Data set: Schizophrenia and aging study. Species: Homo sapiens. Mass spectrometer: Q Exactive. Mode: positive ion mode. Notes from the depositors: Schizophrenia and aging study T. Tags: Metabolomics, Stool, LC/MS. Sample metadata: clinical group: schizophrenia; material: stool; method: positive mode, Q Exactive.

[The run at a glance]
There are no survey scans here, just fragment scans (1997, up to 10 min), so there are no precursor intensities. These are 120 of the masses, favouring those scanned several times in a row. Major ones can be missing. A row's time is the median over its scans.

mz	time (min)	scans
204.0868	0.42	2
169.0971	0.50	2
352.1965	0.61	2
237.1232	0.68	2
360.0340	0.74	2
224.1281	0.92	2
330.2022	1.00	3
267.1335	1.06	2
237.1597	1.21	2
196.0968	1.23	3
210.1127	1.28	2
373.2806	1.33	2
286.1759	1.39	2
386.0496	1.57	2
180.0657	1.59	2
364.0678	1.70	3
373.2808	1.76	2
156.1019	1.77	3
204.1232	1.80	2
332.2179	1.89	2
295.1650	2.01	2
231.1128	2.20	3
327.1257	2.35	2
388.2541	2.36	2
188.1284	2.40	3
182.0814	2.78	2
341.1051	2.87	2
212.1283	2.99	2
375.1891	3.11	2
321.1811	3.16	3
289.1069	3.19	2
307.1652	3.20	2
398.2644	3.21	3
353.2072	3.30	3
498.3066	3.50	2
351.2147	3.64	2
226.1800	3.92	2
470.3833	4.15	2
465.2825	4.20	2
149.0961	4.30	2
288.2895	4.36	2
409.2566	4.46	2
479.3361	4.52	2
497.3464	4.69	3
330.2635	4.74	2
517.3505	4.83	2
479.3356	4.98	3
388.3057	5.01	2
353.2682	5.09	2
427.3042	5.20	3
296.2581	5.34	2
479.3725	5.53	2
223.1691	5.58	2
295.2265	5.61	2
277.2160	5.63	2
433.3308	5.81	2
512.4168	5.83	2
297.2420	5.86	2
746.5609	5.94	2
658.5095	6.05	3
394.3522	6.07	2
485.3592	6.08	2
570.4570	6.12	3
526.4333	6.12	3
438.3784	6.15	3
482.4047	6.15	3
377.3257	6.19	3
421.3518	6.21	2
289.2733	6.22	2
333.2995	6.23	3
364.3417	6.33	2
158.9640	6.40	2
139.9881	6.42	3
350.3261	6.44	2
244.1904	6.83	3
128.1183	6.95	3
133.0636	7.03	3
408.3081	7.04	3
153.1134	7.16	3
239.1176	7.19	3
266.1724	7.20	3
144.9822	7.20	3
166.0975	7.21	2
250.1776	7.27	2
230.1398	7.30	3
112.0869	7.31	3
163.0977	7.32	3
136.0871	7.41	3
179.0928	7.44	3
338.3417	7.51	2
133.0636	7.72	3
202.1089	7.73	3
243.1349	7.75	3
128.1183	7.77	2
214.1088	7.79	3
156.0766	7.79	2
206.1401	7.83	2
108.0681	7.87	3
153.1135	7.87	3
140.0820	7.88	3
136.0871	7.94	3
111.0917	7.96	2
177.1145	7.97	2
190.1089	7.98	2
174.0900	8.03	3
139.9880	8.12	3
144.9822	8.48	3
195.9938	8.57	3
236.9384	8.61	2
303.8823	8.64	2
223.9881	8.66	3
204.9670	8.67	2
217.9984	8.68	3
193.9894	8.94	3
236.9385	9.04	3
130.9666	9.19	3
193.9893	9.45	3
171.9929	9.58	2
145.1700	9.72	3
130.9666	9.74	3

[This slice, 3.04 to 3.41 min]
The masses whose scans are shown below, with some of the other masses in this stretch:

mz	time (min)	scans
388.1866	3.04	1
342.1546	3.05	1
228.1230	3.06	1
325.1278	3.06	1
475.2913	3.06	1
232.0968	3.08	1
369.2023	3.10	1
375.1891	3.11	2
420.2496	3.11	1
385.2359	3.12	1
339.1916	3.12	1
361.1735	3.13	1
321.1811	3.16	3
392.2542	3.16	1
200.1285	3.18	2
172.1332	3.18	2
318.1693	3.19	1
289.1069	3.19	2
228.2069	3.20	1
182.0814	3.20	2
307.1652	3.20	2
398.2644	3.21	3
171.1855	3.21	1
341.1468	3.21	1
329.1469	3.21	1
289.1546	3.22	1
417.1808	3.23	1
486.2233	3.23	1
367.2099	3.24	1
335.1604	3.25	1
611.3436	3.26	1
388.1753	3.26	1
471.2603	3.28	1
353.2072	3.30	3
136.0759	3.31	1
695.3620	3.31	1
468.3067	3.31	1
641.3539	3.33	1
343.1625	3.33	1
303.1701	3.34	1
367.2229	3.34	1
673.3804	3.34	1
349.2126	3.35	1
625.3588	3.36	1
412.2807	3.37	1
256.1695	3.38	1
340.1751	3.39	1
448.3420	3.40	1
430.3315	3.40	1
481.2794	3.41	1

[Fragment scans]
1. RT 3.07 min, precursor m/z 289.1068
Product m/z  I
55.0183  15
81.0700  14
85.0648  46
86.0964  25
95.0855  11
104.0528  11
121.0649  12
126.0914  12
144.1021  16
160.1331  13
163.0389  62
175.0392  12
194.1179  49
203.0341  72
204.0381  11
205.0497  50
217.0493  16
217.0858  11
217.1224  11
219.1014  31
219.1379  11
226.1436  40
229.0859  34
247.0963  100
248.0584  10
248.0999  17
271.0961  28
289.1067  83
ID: Formula only (level 4): ion C16H17O5+; adduct uncertain.
Annotated peaks: m/z 55.0183 C3H3O+ | m/z 81.0700 C6H9+ | m/z 85.0648 C5H9O+ | m/z 95.0855 C7H11+ (C9H6O5 lost) | m/z 121.0649 C8H9O+ (C8H8O4 lost) | m/z 163.0389 C9H7O3+ (C7H10O2 lost) | m/z 175.0392 C10H7O3+ (C6H10O2 lost) | m/z 203.0341 C11H7O4+ (C5H10O lost) | m/z 205.0497 C11H9O4+ (C5H8O lost) | m/z 217.0493 C12H9O4+ (C4H8O lost) | m/z 217.0858 C13H13O3+ (C3H4O2 lost) | m/z 217.1224 C14H17O2+ (C2O3 lost) | m/z 219.1014 C13H15O3+ (C3H2O2 lost) | m/z 229.0859 C14H13O3+ (C2H4O2 lost) | m/z 247.0963 C14H15O4+ (C2H2O lost) | m/z 271.0961 C16H15O4+ (H2O lost) | m/z 289.1067 C16H17O5+ precursor

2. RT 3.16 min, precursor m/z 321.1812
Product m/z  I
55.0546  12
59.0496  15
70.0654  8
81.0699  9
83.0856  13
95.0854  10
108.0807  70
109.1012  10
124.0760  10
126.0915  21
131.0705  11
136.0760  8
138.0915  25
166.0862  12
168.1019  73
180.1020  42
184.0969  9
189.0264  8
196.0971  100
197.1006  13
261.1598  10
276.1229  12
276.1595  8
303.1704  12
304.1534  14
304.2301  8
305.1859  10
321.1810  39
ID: Ion formula probably C17H25N2O4+.
Annotated peaks: m/z 55.0546 C4H7+ | m/z 59.0496 C3H7O+ | m/z 70.0654 C4H8N+ | m/z 81.0699 C6H9+ | m/z 83.0856 C6H11+ | m/z 95.0854 C7H11+ | m/z 108.0807 C7H10N+ | m/z 109.1012 C8H13+ | m/z 124.0760 C7H10NO+ (C10H15NO3 lost) | m/z 126.0915 C7H12NO+ (C10H13NO3 lost) | m/z 131.0705 C6H11O3+ (C11H14N2O lost) | m/z 136.0760 C8H10NO+ (C9H15NO3 lost) | m/z 138.0915 C8H12NO+ (C9H13NO3 lost) | m/z 166.0862 C9H12NO2+ (C8H13NO2 lost) | m/z 168.1019 C9H14NO2+ (C8H11NO2 lost) | m/z 180.1020 C10H14NO2+ (C7H11NO2 lost) | m/z 184.0969 C9H14NO3+ (C8H11NO lost) | m/z 196.0971 C10H14NO3+ (C7H11NO lost) | m/z 261.1598 C15H21N2O2+ (C2H4O2 lost) | m/z 276.1229 C15H18NO4+ (C2H7N lost) | m/z 276.1595 C16H22NO3+ (CH3NO lost) | m/z 303.1704 C17H23N2O3+ (H2O lost) | m/z 304.1534 C17H22NO4+ (NH3 lost) | m/z 321.1810 C17H25N2O4+ precursor

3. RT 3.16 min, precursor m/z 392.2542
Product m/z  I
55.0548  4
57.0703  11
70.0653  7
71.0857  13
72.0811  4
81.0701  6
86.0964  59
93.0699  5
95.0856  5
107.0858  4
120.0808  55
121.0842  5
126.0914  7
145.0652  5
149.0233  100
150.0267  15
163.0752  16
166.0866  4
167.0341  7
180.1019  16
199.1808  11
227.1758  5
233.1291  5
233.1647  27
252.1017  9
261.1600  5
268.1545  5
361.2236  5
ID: C21H34N3O4+; most likely C21H33N3O4 as [M+H]+. No structure assigned. Likely class: Polypeptides.
Possible structures for C21H33N3O4 [M+H]+ (probability): Phe-Leu-Ile, CCC(C)C(NC(=O)C(CC(C)C)NC(=O)C(N)Cc1ccccc1)C(=O)O, p=0.04 | Phe-Ile-Leu, CCC(C)C(NC(=O)C(N)Cc1ccccc1)C(=O)NC(CC(C)C)C(=O)O, p=0.04 | Ile-Phe-Ile, CCC(C)C(N)C(=O)NC(Cc1ccccc1)C(=O)NC(C(=O)O)C(C)CC, p=0.04 | Leu-Phe-Leu, CC(C)CC(N)C(=O)NC(Cc1ccccc1)C(=O)NC(CC(C)C)C(=O)O, p=0.04 | something else, p=0.84
Annotated peaks: m/z 55.0548 C4H7+ | m/z 57.0703 C4H9+ | m/z 70.0653 C4H8N+ | m/z 71.0857 C5H11+ | m/z 72.0811 C4H10N+ | m/z 81.0701 C6H9+ | m/z 86.0964 C5H12N+ | m/z 93.0699 C7H9+ | m/z 95.0856 C7H11+ | m/z 107.0858 C8H11+ | m/z 120.0808 C8H10N+ | m/z 126.0914 C7H12NO+ | m/z 145.0652 C10H9O+ | m/z 149.0233 C8H5O3+ | m/z 163.0752 C10H11O2+ | m/z 166.0866 C9H12NO2+ | m/z 167.0341 C8H7O4+ | m/z 180.1019 C10H14NO2+ | m/z 199.1808 C11H23N2O+ (C10H11NO3 lost) | m/z 227.1758 C12H23N2O2+ (C9H11NO2 lost) | m/z 233.1291 C13H17N2O2+ (C8H17NO2 lost) | m/z 233.1647 C14H21N2O+ (C7H13NO3 lost) | m/z 261.1600 C15H21N2O2+ (C6H13NO2 lost) | m/z 268.1545 C14H22NO4+ (C7H12N2 lost)

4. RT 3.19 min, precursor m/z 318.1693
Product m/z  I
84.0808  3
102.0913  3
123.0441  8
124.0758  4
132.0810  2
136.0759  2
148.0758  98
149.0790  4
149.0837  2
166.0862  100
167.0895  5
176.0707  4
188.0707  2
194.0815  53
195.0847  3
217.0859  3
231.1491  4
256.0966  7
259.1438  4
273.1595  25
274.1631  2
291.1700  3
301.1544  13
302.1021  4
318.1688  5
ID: Composition C18H24NO4+; not identified further.
Annotated peaks: m/z 123.0441 C7H7O2+ (C11H17NO2 lost) | m/z 124.0758 C7H10NO+ (C11H14O3 lost) | m/z 148.0758 C9H10NO+ (C9H14O3 lost) | m/z 166.0862 C9H12NO2+ (C9H12O2 lost) | m/z 194.0815 C10H12NO3+ (C8H12O lost) | m/z 256.0966 C15H14NO3+ | m/z 318.1688 C18H24NO4+ precursor

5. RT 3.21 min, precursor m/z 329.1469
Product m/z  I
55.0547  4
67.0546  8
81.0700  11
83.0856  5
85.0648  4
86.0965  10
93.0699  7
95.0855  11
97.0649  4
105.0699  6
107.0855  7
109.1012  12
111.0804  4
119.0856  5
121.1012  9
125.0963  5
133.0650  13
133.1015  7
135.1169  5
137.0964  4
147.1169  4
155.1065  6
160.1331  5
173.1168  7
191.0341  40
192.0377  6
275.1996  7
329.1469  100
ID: Composition C16H22N2NaO4+; not identified further. Another ion of the same compound would help confirm this.
Annotated peaks: m/z 55.0547 C4H7+ | m/z 67.0546 C5H7+ | m/z 81.0700 C6H9+ | m/z 83.0856 C6H11+ | m/z 85.0648 C5H9O+ | m/z 86.0965 C5H12N+ | m/z 93.0699 C7H9+ | m/z 95.0855 C7H11+ | m/z 97.0649 C6H9O+ | m/z 105.0699 C8H9+ | m/z 107.0855 C8H11+ | m/z 109.1012 C8H13+ | m/z 111.0804 C7H11O+ | m/z 119.0856 C9H11+ | m/z 121.1012 C9H13+ | m/z 125.0963 C8H13O+ | m/z 133.0650 C9H9O+ (C7H13N2NaO3 lost) | m/z 133.1015 C10H13+ (C6H9N2NaO4 lost) | m/z 135.1169 C10H15+ (C6H7N2NaO4 lost) | m/z 137.0964 C9H13O+ (C7H9N2NaO3 lost) | m/z 147.1169 C11H15+ (C5H7N2NaO4 lost) | m/z 155.1065 C9H15O2+ (C7H7N2NaO2 lost) | m/z 160.1331 C8H18NO2+ (C8H4NNaO2 lost) | m/z 173.1168 C9H17O3+ (C7H5N2NaO lost) | m/z 191.0341 C10H7O4+ (C6H15N2Na lost) | m/z 329.1469 C16H22N2NaO4+ precursor

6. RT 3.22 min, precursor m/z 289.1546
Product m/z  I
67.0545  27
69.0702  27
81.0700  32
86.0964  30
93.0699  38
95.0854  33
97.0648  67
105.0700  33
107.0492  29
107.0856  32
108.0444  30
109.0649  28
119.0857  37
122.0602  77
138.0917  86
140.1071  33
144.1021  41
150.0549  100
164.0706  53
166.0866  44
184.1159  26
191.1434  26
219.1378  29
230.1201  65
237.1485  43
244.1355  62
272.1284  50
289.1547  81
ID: Ion formula probably C16H21N2O3+.
Annotated peaks: m/z 67.0545 C5H7+ | m/z 69.0702 C5H9+ | m/z 81.0700 C6H9+ | m/z 86.0964 C5H12N+ | m/z 93.0699 C7H9+ (C9H12N2O3 lost) | m/z 95.0854 C7H11+ (C9H10N2O3 lost) | m/z 97.0648 C6H9O+ (C10H12N2O2 lost) | m/z 105.0700 C8H9+ (C8H12N2O3 lost) | m/z 107.0492 C7H7O+ (C9H14N2O2 lost) | m/z 107.0856 C8H11+ (C8H10N2O3 lost) | m/z 108.0444 C6H6NO+ (C10H15NO2 lost) | m/z 109.0649 C7H9O+ (C9H12N2O2 lost) | m/z 119.0857 C9H11+ (C7H10N2O3 lost) | m/z 122.0602 C7H8NO+ (C9H13NO2 lost) | m/z 138.0917 C8H12NO+ (C8H9NO2 lost) | m/z 140.1071 C8H14NO+ (C8H7NO2 lost) | m/z 144.1021 C7H14NO2+ (C9H7NO lost) | m/z 150.0549 C8H8NO2+ (C8H13NO lost) | m/z 164.0706 C9H10NO2+ (C7H11NO lost) | m/z 166.0866 C9H12NO2+ (C7H9NO lost) | m/z 191.1434 C13H19O+ (C3H2N2O2 lost) | m/z 219.1378 C14H19O2+ (C2H2N2O lost) | m/z 272.1284 C16H18NO3+ (NH3 lost) | m/z 289.1547 C16H21N2O3+ precursor

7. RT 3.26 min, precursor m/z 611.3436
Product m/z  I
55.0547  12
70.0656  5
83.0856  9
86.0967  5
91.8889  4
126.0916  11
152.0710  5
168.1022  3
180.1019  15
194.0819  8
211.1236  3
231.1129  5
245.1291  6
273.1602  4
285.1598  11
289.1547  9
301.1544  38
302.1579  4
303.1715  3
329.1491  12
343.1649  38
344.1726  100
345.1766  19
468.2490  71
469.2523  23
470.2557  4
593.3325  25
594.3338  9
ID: C33H47N4O7+; most likely C33H46N4O7 as [M+H]+. No structure assigned. Likely class: Tetrapyrroles and derivatives.
Annotated peaks: m/z 55.0547 C4H7+ | m/z 70.0656 C4H8N+ | m/z 83.0856 C6H11+ | m/z 86.0967 C5H12N+ | m/z 126.0916 C7H12NO+ | m/z 152.0710 C8H10NO2+ | m/z 180.1019 C10H14NO2+ | m/z 194.0819 C10H12NO3+ | m/z 231.1129 C13H15N2O2+ | m/z 245.1291 C14H17N2O2+ | m/z 285.1598 C17H21N2O2+ | m/z 289.1547 C16H21N2O3+ | m/z 301.1544 C17H21N2O3+ | m/z 329.1491 C18H21N2O4+ | m/z 343.1649 C19H23N2O4+ | m/z 344.1726 C19H24N2O4+• | m/z 468.2490 C26H34N3O5+ (C7H13NO2 lost) | m/z 593.3325 C33H45N4O6+ (H2O lost)

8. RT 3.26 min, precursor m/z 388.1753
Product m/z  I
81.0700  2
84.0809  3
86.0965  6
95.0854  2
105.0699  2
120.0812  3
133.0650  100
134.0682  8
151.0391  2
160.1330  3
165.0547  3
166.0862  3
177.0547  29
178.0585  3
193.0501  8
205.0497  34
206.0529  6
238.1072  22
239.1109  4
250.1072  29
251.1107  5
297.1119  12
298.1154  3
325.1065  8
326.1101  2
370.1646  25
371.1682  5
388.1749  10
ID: Ion formula probably C21H26NO6+.
Annotated peaks: m/z 86.0965 C5H12N+ | m/z 133.0650 C9H9O+ | m/z 177.0547 C10H9O3+ | m/z 193.0501 C10H9O4+ (C11H17NO2 lost) | m/z 205.0497 C11H9O4+ (C10H17NO2 lost) | m/z 238.1072 C12H16NO4+ (C9H10O2 lost) | m/z 250.1072 C13H16NO4+ (C8H10O2 lost) | m/z 297.1119 C18H17O4+ (C3H9NO2 lost) | m/z 325.1065 C19H17O5+ | m/z 370.1646 C21H24NO5+ (H2O lost) | m/z 388.1749 C21H26NO6+ precursor

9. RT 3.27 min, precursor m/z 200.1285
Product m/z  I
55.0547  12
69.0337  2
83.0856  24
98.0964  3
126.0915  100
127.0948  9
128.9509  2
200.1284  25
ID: C10H18NO3+; most likely C10H17NO3 as [M+H]+. No structure assigned.
Annotated peaks: m/z 55.0547 C4H7+ (C6H11NO3 lost) | m/z 83.0856 C6H11+ (C4H7NO3 lost) | m/z 126.0915 C7H12NO+ (C3H6O2 lost) | m/z 200.1284 C10H18NO3+ precursor

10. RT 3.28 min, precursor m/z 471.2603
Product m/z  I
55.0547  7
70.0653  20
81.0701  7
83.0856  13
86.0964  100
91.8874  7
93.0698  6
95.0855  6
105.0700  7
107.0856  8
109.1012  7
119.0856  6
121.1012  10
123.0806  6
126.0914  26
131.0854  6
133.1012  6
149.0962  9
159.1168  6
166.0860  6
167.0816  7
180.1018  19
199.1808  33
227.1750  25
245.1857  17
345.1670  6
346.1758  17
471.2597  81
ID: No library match. Ranked ion formulas (unconfirmed): C25H35N4O5+, score 0.20. Fragments with one fitting formula: 167.0816 C8H11N2O2+, 159.1168 C12H15+, 149.0962 C10H13O+, 133.1012 C10H13+, 131.0854 C10H11+, 126.0914 C7H12NO+, 123.0806 C8H11O+, 121.1012 C9H13+, 119.0856 C9H11+, 109.1012 C8H13+, 107.0856 C8H11+, 105.0700 C8H9+, 95.0855 C7H11+, 93.0698 C7H9+, 86.0964 C5H12N+, 83.0856 C6H11+, 81.0701 C6H9+, 70.0653 C4H8N+, 55.0547 C4H7+.

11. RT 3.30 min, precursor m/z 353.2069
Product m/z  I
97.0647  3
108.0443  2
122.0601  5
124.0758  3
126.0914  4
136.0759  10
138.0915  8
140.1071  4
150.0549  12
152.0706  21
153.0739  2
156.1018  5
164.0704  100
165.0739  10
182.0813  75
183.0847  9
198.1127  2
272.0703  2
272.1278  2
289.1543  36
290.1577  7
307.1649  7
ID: Ion formula probably C18H29N2O5+. Another ion of the same compound would help confirm this.
Annotated peaks: m/z 122.0601 C7H8NO+ | m/z 136.0759 C8H10NO+ | m/z 138.0915 C8H12NO+ | m/z 140.1071 C8H14NO+ | m/z 150.0549 C8H8NO2+ | m/z 152.0706 C8H10NO2+ | m/z 156.1018 C8H14NO2+ (C10H15NO3 lost) | m/z 164.0704 C9H10NO2+ (C9H19NO3 lost) | m/z 182.0813 C9H12NO3+ (C9H17NO2 lost) | m/z 289.1543 C16H21N2O3+ | m/z 307.1649 C16H23N2O4+ (C2H6O lost)

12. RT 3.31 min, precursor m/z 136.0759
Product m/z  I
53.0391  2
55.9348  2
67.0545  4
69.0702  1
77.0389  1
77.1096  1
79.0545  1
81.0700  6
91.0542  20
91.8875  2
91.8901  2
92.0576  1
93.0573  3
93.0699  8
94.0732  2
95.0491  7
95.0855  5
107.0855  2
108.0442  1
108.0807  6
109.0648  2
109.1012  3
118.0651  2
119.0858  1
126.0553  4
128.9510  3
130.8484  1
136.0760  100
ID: Composition C8H10NO+; not identified further.
Annotated peaks: m/z 53.0391 C4H5+ (C4H5NO lost) | m/z 67.0545 C5H7+ (C3H3NO lost) | m/z 69.0702 C5H9+ (C3HNO lost) | m/z 77.0389 C6H5+ (C2H5NO lost) | m/z 79.0545 C6H7+ (C2H3NO lost) | m/z 81.0700 C6H9+ (C2HNO lost) | m/z 91.0542 C7H7+ (CH3NO lost) | m/z 93.0573 C6H7N+• | m/z 93.0699 C7H9+ (HNCO lost) | m/z 95.0491 C6H7O+ (C2H3N lost) | m/z 108.0442 C6H6NO+ (C2H4 lost) | m/z 108.0807 C7H10N+ (CO lost) | m/z 109.0648 C7H9O+ (HCN lost) | m/z 118.0651 C8H8N+ (H2O lost) | m/z 136.0760 C8H10NO+ precursor

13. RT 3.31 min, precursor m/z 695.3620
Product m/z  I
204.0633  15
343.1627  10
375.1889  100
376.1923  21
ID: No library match. Ranked ion formulas (unconfirmed): C35H52N4NaO9+, score 0.10.

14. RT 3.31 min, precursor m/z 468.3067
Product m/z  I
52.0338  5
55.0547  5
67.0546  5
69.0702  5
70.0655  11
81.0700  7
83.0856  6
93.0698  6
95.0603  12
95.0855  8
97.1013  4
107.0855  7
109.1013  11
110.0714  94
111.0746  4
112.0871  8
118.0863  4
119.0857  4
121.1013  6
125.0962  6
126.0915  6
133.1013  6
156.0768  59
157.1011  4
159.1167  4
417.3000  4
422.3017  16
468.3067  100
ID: C24H42N3O6+; most likely C24H41N3O6 as [M+H]+. No structure assigned.
Annotated peaks: m/z 55.0547 C4H7+ | m/z 67.0546 C5H7+ | m/z 69.0702 C5H9+ | m/z 70.0655 C4H8N+ | m/z 81.0700 C6H9+ | m/z 83.0856 C6H11+ | m/z 93.0698 C7H9+ | m/z 95.0603 C5H7N2+ | m/z 95.0855 C7H11+ | m/z 97.1013 C7H13+ | m/z 107.0855 C8H11+ | m/z 109.1013 C8H13+ | m/z 110.0714 C5H8N3+ | m/z 112.0871 C5H10N3+ | m/z 118.0863 C5H12NO2+ | m/z 119.0857 C9H11+ | m/z 121.1013 C9H13+ | m/z 125.0962 C8H13O+ | m/z 126.0915 C7H12NO+ | m/z 133.1013 C10H13+ | m/z 156.0768 C6H10N3O2+ | m/z 157.1011 C12H13+ | m/z 159.1167 C12H15+ | m/z 422.3017 C23H40N3O4+ (CH2O2 lost) | m/z 468.3067 C24H42N3O6+ precursor

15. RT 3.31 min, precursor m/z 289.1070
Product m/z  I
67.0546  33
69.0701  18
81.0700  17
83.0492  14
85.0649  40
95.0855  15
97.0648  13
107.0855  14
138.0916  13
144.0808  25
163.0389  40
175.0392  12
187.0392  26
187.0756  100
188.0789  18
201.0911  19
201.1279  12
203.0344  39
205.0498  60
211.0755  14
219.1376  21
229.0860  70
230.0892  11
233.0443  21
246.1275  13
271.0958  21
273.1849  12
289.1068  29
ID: Composition C16H17O5+; not identified further.
Annotated peaks: m/z 67.0546 C5H7+ | m/z 69.0701 C5H9+ | m/z 81.0700 C6H9+ | m/z 83.0492 C5H7O+ | m/z 85.0649 C5H9O+ | m/z 95.0855 C7H11+ (C9H6O5 lost) | m/z 97.0648 C6H9O+ (C10H8O4 lost) | m/z 107.0855 C8H11+ (C8H6O5 lost) | m/z 163.0389 C9H7O3+ (C7H10O2 lost) | m/z 175.0392 C10H7O3+ (C6H10O2 lost) | m/z 187.0392 C11H7O3+ (C5H10O2 lost) | m/z 187.0756 C12H11O2+ (C4H6O3 lost) | m/z 201.0911 C13H13O2+ (C3H4O3 lost) | m/z 201.1279 C14H17O+ (C2O4 lost) | m/z 203.0344 C11H7O4+ (C5H10O lost) | m/z 205.0498 C11H9O4+ (C5H8O lost) | m/z 211.0755 C14H11O2+ (C2H6O3 lost) | m/z 229.0860 C14H13O3+ (C2H4O2 lost) | m/z 233.0443 C12H9O5+ (C4H8 lost) | m/z 271.0958 C16H15O4+ (H2O lost) | m/z 289.1068 C16H17O5+ precursor

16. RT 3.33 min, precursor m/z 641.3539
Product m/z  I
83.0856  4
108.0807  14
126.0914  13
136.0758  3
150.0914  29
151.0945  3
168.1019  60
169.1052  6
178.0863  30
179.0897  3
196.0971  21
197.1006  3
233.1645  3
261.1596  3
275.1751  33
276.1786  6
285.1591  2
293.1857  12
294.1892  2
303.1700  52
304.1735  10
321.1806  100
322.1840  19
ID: Composition C34H49N4O8+; not identified further. Another ion of the same compound would help confirm this.
Annotated peaks: m/z 108.0807 C7H10N+ | m/z 126.0914 C7H12NO+ | m/z 150.0914 C9H12NO+ | m/z 168.1019 C9H14NO2+ | m/z 178.0863 C10H12NO2+ | m/z 196.0971 C10H14NO3+ | m/z 275.1751 C16H23N2O2+ | m/z 293.1857 C16H25N2O3+ | m/z 303.1700 C17H23N2O3+ | m/z 321.1806 C17H25N2O4+

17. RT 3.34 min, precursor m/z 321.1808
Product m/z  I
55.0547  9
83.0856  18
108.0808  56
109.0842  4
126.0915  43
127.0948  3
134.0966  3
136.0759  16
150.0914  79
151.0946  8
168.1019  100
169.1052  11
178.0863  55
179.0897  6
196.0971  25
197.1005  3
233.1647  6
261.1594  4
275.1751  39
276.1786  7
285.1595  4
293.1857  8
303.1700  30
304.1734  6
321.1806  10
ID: Composition C17H25N2O4+; not identified further.
Annotated peaks: m/z 55.0547 C4H7+ | m/z 83.0856 C6H11+ | m/z 108.0808 C7H10N+ | m/z 126.0915 C7H12NO+ (C10H13NO3 lost) | m/z 136.0759 C8H10NO+ (C9H15NO3 lost) | m/z 150.0914 C9H12NO+ (C8H13NO3 lost) | m/z 168.1019 C9H14NO2+ (C8H11NO2 lost) | m/z 178.0863 C10H12NO2+ (C7H13NO2 lost) | m/z 196.0971 C10H14NO3+ (C7H11NO lost) | m/z 233.1647 C14H21N2O+ (C3H4O3 lost) | m/z 275.1751 C16H23N2O2+ (CH2O2 lost) | m/z 293.1857 C16H25N2O3+ (CO lost) | m/z 303.1700 C17H23N2O3+ (H2O lost) | m/z 321.1806 C17H25N2O4+ precursor

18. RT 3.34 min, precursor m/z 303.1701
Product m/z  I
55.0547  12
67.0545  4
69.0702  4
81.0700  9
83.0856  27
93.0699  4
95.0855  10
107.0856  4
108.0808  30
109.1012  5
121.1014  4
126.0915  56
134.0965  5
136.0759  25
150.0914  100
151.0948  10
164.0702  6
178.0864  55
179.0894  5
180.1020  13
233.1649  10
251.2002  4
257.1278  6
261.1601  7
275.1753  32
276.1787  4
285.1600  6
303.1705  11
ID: Composition C17H23N2O3+; not identified further.
Annotated peaks: m/z 55.0547 C4H7+ | m/z 81.0700 C6H9+ | m/z 83.0856 C6H11+ | m/z 93.0699 C7H9+ | m/z 95.0855 C7H11+ | m/z 107.0856 C8H11+ (C9H12N2O3 lost) | m/z 108.0808 C7H10N+ (C10H13NO3 lost) | m/z 109.1012 C8H13+ (C9H10N2O3 lost) | m/z 121.1014 C9H13+ (C8H10N2O3 lost) | m/z 126.0915 C7H12NO+ (C10H11NO2 lost) | m/z 134.0965 C9H12N+ (C8H11NO3 lost) | m/z 136.0759 C8H10NO+ (C9H13NO2 lost) | m/z 150.0914 C9H12NO+ (C8H11NO2 lost) | m/z 164.0702 C9H10NO2+ (C8H13NO lost) | m/z 178.0864 C10H12NO2+ (C7H11NO lost) | m/z 180.1020 C10H14NO2+ (C7H9NO lost) | m/z 233.1649 C14H21N2O+ (C3H2O2 lost) | m/z 257.1278 C15H17N2O2+ (C2H6O lost) | m/z 261.1601 C15H21N2O2+ (C2H2O lost) | m/z 275.1753 C16H23N2O2+ (CO lost) | m/z 285.1600 C17H21N2O2+ (H2O lost) | m/z 303.1705 C17H23N2O3+ precursor

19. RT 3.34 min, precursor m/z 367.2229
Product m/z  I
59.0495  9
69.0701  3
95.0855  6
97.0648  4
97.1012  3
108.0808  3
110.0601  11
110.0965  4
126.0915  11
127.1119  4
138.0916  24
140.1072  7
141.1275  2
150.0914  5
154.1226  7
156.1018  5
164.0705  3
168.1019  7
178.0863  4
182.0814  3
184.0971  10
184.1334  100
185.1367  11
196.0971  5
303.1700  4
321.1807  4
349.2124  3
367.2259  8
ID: Level 4: C19H31N2O5+.
Annotated peaks: m/z 59.0495 C3H7O+ | m/z 95.0855 C7H11+ | m/z 110.0601 C6H8NO+ | m/z 110.0965 C7H12N+ | m/z 126.0915 C7H12NO+ | m/z 138.0916 C8H12NO+ | m/z 140.1072 C8H14NO+ | m/z 150.0914 C9H12NO+ | m/z 154.1226 C9H16NO+ | m/z 156.1018 C8H14NO2+ | m/z 168.1019 C9H14NO2+ (C10H17NO3 lost) | m/z 184.0971 C9H14NO3+ (C10H17NO2 lost) | m/z 184.1334 C10H18NO2+ (C9H13NO3 lost) | m/z 196.0971 C10H14NO3+ (C9H17NO2 lost) | m/z 303.1700 C17H23N2O3+ | m/z 321.1807 C17H25N2O4+ (C2H6O lost) | m/z 367.2259 C19H31N2O5+ precursor

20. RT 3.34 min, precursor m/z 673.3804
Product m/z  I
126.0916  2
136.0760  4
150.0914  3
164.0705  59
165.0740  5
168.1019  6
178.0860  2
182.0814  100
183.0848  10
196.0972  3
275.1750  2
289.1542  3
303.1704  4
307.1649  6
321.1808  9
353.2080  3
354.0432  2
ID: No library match. Ranked ion formulas (unconfirmed): C35H53N4O9+, score 0.09.

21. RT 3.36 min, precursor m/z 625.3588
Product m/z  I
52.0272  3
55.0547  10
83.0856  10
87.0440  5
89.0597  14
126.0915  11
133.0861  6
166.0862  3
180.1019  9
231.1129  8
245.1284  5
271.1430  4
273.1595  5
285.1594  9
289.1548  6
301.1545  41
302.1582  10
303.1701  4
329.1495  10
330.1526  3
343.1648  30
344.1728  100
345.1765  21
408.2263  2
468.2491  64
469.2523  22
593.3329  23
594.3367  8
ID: C34H49N4O7+; most likely C34H48N4O7 as [M+H]+. No structure assigned. Likely class: Tetrapyrroles and derivatives.
Annotated peaks: m/z 55.0547 C4H7+ | m/z 83.0856 C6H11+ | m/z 87.0440 C4H7O2+ | m/z 126.0915 C7H12NO+ | m/z 180.1019 C10H14NO2+ | m/z 231.1129 C13H15N2O2+ | m/z 245.1284 C14H17N2O2+ | m/z 273.1595 C16H21N2O2+ | m/z 285.1594 C17H21N2O2+ | m/z 289.1548 C16H21N2O3+ | m/z 301.1545 C17H21N2O3+ | m/z 329.1495 C18H21N2O4+ | m/z 343.1648 C19H23N2O4+ | m/z 344.1728 C19H24N2O4+• | m/z 468.2491 C26H34N3O5+ (C8H15NO2 lost) | m/z 593.3329 C33H45N4O6+ (CH4O lost)

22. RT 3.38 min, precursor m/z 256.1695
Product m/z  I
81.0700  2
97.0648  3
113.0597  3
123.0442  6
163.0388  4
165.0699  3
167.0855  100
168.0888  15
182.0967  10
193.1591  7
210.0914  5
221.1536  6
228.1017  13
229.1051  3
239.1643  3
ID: Composition C17H22NO+; not identified further.
Annotated peaks: m/z 167.0855 C13H11+ (C4H11NO lost) | m/z 182.0967 C13H12N+ (C4H10O lost)

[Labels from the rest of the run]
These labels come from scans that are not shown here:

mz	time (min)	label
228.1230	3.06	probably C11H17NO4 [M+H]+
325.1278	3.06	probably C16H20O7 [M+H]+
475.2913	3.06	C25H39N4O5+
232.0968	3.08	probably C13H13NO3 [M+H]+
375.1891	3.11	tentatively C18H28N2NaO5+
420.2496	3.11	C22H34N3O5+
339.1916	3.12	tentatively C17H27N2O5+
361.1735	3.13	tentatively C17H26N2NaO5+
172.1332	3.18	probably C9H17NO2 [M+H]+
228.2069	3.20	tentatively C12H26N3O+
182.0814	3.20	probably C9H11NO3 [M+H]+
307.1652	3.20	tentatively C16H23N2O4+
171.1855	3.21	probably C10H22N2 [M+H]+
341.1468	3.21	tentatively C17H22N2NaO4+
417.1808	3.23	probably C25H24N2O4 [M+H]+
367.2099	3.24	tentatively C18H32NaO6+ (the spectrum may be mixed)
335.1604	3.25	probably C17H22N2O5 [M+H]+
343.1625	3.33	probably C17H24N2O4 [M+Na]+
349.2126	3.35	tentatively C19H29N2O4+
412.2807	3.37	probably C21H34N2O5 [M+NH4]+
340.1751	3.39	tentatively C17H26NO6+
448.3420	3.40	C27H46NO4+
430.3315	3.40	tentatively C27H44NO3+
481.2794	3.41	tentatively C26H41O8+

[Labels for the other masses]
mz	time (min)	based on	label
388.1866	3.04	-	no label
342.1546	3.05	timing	probably [M+NH4]+ of the molecule that gives 325.1278 (C16H20O7)
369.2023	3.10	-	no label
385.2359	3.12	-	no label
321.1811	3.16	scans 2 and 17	tentatively C17H25N2O4+
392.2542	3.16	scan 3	probably C21H33N3O4 [M+H]+
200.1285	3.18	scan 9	probably C10H17NO3 [M+H]+
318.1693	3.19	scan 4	C18H24NO4+
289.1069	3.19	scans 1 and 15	C16H17O5+
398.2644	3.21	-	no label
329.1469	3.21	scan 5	probably C16H22N2NaO4+
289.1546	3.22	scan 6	tentatively C16H21N2O3+
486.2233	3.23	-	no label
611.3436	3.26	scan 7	probably C33H46N4O7 [M+H]+
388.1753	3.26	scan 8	tentatively C21H26NO6+
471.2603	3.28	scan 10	no label
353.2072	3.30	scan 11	tentatively C18H29N2O5+
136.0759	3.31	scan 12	C8H10NO+
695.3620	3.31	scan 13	no label
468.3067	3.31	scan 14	probably C24H41N3O6 [M+H]+
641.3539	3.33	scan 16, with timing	probably [2M+H]+ of the molecule that gives 343.1625 (C17H24N2O4)
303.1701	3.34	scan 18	C17H23N2O3+
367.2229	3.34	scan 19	C19H31N2O5+
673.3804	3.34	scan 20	no label
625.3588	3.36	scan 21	probably C34H48N4O7 [M+H]+
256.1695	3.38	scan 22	C17H22NO+

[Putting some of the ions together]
- At 3.06 min, 2 masses probably come from one molecule, C16H20O7: 325.1278 [M+H]+ and 342.1546 [M+NH4]+.
- At 3.33 min, 2 masses probably come from one molecule, C17H24N2O4: 343.1625 [M+Na]+ and 641.3539 [2M+H]+.